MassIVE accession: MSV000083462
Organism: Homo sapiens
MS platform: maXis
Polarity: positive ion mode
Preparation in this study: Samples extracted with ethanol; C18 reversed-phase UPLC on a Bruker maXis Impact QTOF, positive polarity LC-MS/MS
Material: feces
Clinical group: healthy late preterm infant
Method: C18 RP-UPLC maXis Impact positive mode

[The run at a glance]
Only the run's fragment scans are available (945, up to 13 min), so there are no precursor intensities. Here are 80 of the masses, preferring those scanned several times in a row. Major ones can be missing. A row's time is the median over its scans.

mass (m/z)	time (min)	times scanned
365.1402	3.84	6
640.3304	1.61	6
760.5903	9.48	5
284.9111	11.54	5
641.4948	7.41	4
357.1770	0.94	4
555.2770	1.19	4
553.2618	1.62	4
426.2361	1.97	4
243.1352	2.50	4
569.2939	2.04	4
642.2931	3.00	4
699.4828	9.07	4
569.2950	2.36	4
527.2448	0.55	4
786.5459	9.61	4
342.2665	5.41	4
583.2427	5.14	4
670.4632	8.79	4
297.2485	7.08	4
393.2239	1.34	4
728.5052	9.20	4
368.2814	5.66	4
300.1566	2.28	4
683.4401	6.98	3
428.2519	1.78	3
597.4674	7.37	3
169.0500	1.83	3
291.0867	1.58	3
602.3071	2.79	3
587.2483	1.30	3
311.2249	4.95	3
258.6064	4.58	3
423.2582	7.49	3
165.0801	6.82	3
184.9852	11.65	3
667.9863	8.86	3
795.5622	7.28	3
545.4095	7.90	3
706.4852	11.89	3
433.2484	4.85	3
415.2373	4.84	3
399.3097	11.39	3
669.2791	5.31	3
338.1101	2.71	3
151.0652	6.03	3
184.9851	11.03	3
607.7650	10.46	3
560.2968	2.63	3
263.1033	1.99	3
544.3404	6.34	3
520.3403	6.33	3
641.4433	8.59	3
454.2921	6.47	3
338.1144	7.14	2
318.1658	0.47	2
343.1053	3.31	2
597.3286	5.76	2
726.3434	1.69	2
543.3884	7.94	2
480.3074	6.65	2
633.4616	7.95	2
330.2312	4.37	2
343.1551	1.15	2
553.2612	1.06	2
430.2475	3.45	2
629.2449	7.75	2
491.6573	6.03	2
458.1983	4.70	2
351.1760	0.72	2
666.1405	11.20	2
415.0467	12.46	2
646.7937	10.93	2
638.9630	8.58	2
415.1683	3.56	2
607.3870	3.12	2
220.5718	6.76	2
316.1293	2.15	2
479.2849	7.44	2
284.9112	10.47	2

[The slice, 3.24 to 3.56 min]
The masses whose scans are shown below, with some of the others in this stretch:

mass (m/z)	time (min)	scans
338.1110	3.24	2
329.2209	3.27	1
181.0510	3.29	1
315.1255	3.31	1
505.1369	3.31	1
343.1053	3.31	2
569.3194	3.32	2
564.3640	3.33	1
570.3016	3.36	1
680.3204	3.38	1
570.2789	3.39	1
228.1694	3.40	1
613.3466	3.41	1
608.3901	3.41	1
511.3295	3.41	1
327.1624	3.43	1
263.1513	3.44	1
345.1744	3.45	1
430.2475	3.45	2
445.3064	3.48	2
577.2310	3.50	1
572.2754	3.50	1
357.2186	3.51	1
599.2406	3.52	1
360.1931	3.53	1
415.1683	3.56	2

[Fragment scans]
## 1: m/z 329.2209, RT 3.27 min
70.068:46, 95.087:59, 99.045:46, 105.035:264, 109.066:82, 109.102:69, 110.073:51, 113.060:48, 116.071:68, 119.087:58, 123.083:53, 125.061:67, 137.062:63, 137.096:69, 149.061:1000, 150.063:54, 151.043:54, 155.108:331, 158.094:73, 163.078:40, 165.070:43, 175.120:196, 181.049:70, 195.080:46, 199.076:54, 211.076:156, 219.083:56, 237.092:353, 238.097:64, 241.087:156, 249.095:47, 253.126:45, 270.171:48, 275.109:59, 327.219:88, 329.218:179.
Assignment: Best ion formula, uncertain: C15H29N4O4+. This scan alone may not settle the call. (p = 0.60).
Assigned peaks: 95.087 C7H11+; 99.045 C5H7O2+; 105.035 C7H5O+; 109.066 C7H9O+; 109.102 C8H13+; 113.060 C6H9O2+; 116.071 C5H10NO2+; 119.087 C9H11+; 125.061 C7H9O2+; 137.096 C9H13O+; 149.061 C9H9O2+; 155.108 C9H15O2+; 158.094 C6H12N3O2+; 165.070 C13H9+; 181.049 C9H9O4+; 270.171 C14H24NO4+; 329.218 C15H29N4O4+ precursor

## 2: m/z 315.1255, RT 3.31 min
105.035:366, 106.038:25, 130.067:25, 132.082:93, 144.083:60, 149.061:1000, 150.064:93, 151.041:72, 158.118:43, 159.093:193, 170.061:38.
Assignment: [M+H]+ of C18H18O5; probably Diethylene glycol dibenzoate, O=C(OCCOCCOC(=O)c1ccccc1)c1ccccc1 or a near isomer. (p = 0.86).
Assigned peaks: 105.035 C7H5O+; 149.061 C9H9O2+
Structure candidates for C18H18O5 [M+H]+, most likely first: Diethylene glycol dibenzoate, O=C(OCCOCCOC(=O)c1ccccc1)c1ccccc1, p=47%; other, p=53%

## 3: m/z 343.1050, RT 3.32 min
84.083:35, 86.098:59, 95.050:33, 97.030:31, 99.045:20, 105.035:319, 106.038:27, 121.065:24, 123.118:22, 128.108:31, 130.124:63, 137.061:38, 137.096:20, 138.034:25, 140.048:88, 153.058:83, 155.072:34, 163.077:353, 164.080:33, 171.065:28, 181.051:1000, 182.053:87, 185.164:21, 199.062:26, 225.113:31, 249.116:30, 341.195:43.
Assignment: Tentatively COc1cc(C(=O)OCC2OC(O)C(O)C(O)C2O)cc(OC)c1O or a related isomer (C15H20O10, [M+H-H2O]+). (p = 0.51).
Assigned peaks: 105.035 C7H5O+; 163.077 C10H11O2+; 181.051 C9H9O4+
Structure candidates for C15H20O10 [M+H-H2O]+, most likely first: COc1cc(C(=O)OCC2OC(O)C(O)C(O)C2O)cc(OC)c1O, p=30%; Benzoic acid + 1O, 2MeO, O-Hex, COc1cc(C(=O)OC2OC(CO)C(O)C(O)C2O)cc(OC)c1O, p=8%; COc1cc(C(=O)OC2C(O)OC(CO)C(O)C2O)cc(OC)c1O, p=5%; COc1cc(C(=O)OC2C(O)C(O)OC(CO)C2O)cc(OC)c1O (in silico), p=4%; other, p=53%

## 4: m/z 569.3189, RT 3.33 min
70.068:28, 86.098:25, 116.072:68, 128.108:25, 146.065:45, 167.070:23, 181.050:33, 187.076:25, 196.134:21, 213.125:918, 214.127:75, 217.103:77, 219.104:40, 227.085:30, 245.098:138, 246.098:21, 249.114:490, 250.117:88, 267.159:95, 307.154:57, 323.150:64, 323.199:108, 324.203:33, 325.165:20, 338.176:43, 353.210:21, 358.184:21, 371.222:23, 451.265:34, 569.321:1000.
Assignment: [M+Na]+ of C24H50O13; best candidate, uncertain: dodecaethylene glycol, OCCOCCOCCOCCOCCOCCOCCOCCOCCOCCOCCOCCO. This ion alone may not settle the call. (p = 0.62).
Assigned peaks: 217.103 C17H13+; 219.104 C13H15O3+; 249.114 C14H17O4+; 569.321 C24H50NaO13+ precursor

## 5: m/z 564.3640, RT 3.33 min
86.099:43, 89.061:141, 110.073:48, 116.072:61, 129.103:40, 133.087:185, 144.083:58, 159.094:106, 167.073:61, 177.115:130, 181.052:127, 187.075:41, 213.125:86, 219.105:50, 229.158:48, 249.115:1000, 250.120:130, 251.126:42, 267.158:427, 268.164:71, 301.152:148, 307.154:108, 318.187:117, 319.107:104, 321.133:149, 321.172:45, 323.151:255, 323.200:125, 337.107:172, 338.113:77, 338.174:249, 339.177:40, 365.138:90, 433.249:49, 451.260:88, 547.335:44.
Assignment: Comes out with scan 4, and together they fit one molecule, C24H50O13, as [M+Na]+ there and [M+NH4]+ here. The ion is then C24H54NO13+.
Assigned peaks: 133.087 C6H13O3+; 187.075 C12H11O2+; 229.158 C16H21O+; 267.158 C15H23O4+; 307.154 C17H23O5+; 547.335 C24H51O13+

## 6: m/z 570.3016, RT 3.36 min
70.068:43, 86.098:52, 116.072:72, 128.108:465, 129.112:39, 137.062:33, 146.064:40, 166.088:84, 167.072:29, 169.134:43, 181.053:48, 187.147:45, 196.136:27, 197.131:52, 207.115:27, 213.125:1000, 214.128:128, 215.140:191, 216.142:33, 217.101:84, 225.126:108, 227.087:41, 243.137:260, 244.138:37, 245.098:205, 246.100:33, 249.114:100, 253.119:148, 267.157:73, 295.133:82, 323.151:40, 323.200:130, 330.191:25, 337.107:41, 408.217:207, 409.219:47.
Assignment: Low-mass fragments fit 128.108 C7H14NO+, 86.098 C5H12N+. Formula: undetermined. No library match.

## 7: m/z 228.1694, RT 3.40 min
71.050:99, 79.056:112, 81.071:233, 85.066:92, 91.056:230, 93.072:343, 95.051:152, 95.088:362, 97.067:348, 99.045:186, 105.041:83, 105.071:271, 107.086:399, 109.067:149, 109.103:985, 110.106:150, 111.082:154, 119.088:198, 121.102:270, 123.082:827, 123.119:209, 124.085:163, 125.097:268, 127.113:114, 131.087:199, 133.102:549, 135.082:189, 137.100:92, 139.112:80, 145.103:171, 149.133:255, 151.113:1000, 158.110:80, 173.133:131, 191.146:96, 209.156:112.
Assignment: C13H23O3+; most likely C13H22O3 as [M+H]+. No structure assigned. The selected precursor is its M+1 isotope peak. (p = 0.72)

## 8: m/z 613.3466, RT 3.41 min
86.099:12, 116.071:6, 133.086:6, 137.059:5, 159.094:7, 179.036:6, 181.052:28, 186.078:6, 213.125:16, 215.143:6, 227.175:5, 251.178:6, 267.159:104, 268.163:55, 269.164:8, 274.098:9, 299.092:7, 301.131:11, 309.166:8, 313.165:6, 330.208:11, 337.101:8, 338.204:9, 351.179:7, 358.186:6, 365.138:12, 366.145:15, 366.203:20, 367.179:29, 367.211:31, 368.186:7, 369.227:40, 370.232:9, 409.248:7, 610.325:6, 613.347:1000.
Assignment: Best ion formula, uncertain: C26H54NaO14+. This ion alone may not settle the call.

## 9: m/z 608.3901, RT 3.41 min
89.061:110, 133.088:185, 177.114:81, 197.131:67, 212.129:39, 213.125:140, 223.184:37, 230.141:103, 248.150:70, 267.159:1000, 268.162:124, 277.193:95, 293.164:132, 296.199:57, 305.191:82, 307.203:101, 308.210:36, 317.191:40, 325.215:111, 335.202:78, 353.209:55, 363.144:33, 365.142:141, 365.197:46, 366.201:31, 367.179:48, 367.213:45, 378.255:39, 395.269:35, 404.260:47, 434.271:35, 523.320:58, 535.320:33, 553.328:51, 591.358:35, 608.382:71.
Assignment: Likely HO-PEG13-OH, OCCOCCOCCOCCOCCOCCOCCOCCOCCOCCOCCOCCOCCO (C26H54O14, [M+NH4]+). This scan alone may not settle the call. (p = 0.79).
Assigned peaks: 133.088 C6H13O3+; 177.114 C8H17O4+; 248.150 C11H22NO5+; 267.159 C15H23O4+; 277.193 C21H25+; 305.191 C22H25O+; 325.215 C22H29O2+; 608.382 C26H58NO14+ precursor
Structure candidates for C26H54O14 [M+NH4]+, most likely first: HO-PEG13-OH, OCCOCCOCCOCCOCCOCCOCCOCCOCCOCCOCCOCCOCCO, p=79%; other, p=21%

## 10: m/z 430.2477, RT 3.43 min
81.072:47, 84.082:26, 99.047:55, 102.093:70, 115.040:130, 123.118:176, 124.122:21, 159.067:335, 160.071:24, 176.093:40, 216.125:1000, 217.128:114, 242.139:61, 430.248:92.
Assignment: Likely COC(=O)CCC(=O)OCCN1C(C)(C)CC(OC(=O)CCC(=O)OC)CC1(C)C (C21H35NO8, [M+H]+). (p = 0.78).
Assigned peaks: 102.093 C5H12NO+; 115.040 C5H7O3+; 123.118 C9H15+; 216.125 C10H18NO4+; 242.139 C12H20NO4+; 430.248 C21H36NO8+ precursor
Structure candidates for C21H35NO8 [M+H]+, most likely first: COC(=O)CCC(=O)OCCN1C(C)(C)CC(OC(=O)CCC(=O)OC)CC1(C)C, p=78%; other, p=22%

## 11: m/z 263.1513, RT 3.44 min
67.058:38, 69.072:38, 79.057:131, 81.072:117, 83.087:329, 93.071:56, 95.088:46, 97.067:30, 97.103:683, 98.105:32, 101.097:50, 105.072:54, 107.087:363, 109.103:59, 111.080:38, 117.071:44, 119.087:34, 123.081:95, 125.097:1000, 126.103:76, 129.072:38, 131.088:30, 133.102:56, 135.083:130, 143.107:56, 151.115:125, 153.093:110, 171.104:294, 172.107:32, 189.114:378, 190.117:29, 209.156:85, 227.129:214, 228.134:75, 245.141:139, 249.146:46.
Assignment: Likely the lipid MG 9:1;O2 (C12H22O6, [M+H]+). (p = 0.76).
Assigned peaks: 93.071 C7H9+; 97.103 C7H13+; 101.097 C6H13O+; 107.087 C8H11+; 109.103 C8H13+; 117.071 C9H9+; 123.081 C8H11O+; 125.097 C8H13O+; 133.102 C10H13+; 143.107 C8H15O2+; 153.093 C9H13O2+; 227.129 C12H19O4+

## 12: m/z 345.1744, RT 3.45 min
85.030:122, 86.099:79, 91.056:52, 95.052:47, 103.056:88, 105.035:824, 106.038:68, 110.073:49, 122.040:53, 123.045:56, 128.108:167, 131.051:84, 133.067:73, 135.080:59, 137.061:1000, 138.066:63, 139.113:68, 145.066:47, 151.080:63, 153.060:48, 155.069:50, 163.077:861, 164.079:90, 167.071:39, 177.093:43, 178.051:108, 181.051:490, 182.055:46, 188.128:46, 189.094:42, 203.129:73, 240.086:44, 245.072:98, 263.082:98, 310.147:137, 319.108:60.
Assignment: Low-mass fragments fit 139.113 C9H15O+, 128.108 C7H14NO+. Formula: undetermined. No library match.

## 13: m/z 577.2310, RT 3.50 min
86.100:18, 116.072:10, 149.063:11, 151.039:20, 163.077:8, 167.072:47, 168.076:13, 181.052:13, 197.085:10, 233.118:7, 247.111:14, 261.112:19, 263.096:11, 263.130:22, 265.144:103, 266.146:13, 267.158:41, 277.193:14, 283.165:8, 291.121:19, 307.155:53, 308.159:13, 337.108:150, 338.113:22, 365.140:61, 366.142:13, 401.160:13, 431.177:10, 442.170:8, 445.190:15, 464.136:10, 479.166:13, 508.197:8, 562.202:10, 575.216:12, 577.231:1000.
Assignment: C27H38NaO12+; most likely C27H38O12 as [M+Na]+. No structure assigned. This ion alone may not settle the call. (p = 0.78).
Assigned peaks: 151.039 C8H7O3+; 233.118 C14H17O3+; 263.130 C15H19O4+; 265.144 C15H21O4+; 307.155 C17H23O5+; 445.190 C24H29O8+; 577.231 C27H38NaO12+ precursor

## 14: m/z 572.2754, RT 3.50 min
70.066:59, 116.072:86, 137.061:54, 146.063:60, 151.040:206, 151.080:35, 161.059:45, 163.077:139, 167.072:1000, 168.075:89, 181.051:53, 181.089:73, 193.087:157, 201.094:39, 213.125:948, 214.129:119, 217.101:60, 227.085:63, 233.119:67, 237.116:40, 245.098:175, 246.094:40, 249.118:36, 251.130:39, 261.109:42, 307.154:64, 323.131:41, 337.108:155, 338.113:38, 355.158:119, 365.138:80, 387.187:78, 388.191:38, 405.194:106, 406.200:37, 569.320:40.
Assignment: Elutes with scan 13, and the two masses fit one molecule, C27H38O12, as [M+Na]+ there and [M+NH4]+ here. Tentatively Ssioriside, COc1cc(CC(CO)C(COC2OCC(O)C(O)C2O)Cc2cc(OC)c(O)c(OC)c2)cc(OC)c1O or a related isomer (C27H38O12, [M+NH4]+). This scan alone may not settle the call. (p = 0.50).
Assigned peaks: 137.061 C8H9O2+; 151.040 C8H7O3+; 161.059 C10H9O2+; 167.072 C9H11O3+; 181.051 C9H9O4+; 193.087 C11H13O3+; 217.101 C17H13+; 227.085 C18H11+; 233.119 C14H17O3+; 245.098 C18H13O+; 307.154 C17H23O5+; 323.131 C13H23O9+; 355.158 C14H27O10+; 387.187 C15H31O11+
Structure candidates for C27H38O12 [M+NH4]+, most likely first: Ssioriside, COc1cc(CC(CO)C(COC2OCC(O)C(O)C2O)Cc2cc(OC)c(O)c(OC)c2)cc(OC)c1O, p=30%; other, p=70%

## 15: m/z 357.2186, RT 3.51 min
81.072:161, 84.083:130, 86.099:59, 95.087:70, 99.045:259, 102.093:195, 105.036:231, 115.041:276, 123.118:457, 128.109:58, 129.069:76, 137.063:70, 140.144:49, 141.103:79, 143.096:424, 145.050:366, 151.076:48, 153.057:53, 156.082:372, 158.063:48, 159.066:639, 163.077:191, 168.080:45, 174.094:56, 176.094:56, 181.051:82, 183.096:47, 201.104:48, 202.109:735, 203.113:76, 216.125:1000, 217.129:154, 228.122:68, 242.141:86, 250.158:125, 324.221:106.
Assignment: Low-mass fragments fit 128.109 C7H14NO+, 123.118 C9H15+, 102.093 C5H12NO+, 99.045 C5H7O2+. Formula: undetermined. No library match.

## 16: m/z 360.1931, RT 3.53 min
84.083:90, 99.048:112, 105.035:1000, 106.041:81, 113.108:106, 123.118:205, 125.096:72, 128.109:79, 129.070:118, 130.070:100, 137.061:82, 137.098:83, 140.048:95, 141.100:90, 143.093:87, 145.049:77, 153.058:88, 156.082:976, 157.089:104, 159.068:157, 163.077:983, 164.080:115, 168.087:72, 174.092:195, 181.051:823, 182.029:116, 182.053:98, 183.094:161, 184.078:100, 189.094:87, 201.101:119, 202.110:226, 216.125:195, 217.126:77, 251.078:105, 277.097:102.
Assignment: Low-mass fragments fit 156.082 C11H10N+, 123.118 C9H15+, 113.108 C6H13N2+. Formula: undetermined. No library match.

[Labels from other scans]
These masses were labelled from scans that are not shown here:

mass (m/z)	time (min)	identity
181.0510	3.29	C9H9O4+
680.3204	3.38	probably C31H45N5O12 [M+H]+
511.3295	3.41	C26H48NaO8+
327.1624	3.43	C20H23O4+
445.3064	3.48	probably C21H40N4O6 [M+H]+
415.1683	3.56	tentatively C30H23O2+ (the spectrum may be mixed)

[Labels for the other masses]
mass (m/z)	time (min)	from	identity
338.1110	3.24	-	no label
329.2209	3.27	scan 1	tentatively C15H29N4O4+
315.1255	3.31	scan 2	likely Diethylene glycol dibenzoate or an isomer, C18H18O5 [M+H]+, usually a lab contaminant
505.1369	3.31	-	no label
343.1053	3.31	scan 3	tentatively COc1cc(C(=O)OCC2OC(O)C(O)C(O)C2O)cc(OC)c1O or an isomer, C15H20O10 [M+H-H2O]+
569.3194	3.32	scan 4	tentatively dodecaethylene glycol, C24H50O13 [M+Na]+, usually a lab contaminant
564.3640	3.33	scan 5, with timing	probably [M+NH4]+ of the molecule that gives 569.3194 (tentatively dodecaethylene glycol), usually a lab contaminant
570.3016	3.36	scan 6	no label
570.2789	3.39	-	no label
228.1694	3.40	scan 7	perhaps an isotope peak of C13H23O3+
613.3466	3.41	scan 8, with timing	probably [M+Na]+ of the molecule that gives 608.3901 (likely HO-PEG13-OH), usually a lab contaminant
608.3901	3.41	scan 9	likely HO-PEG13-OH, C26H54O14 [M+NH4]+, usually a lab contaminant
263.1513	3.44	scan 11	likely MG 9:1;O2, C12H22O6 [M+H]+
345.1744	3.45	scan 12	no label
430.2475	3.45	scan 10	likely COC(=O)CCC(=O)OCCN1C(C)(C)CC(OC(=O)CCC(=O)OC)CC1(C)C, C21H35NO8 [M+H]+, usually a lab contaminant
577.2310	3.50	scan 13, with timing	probably [M+Na]+ of the molecule that gives 572.2754 (tentatively Ssioriside or an isomer)
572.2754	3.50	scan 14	tentatively Ssioriside or an isomer, C27H38O12 [M+NH4]+
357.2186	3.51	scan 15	no label
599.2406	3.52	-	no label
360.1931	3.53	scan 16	no label

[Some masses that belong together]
- At 3.32 min, 2 masses probably come from one molecule, tentatively dodecaethylene glycol (C24H50O13), usually a lab contaminant: 569.3194 [M+Na]+ and 564.3640 [M+NH4]+.
- At 3.41 min, 2 masses probably come from one molecule, likely HO-PEG13-OH (C26H54O14), usually a lab contaminant: 608.3901 [M+NH4]+ and 613.3466 [M+Na]+.
- At 3.50 min, 2 masses probably come from one molecule, tentatively Ssioriside or an isomer (C27H38O12): 572.2754 [M+NH4]+ and 577.2310 [M+Na]+.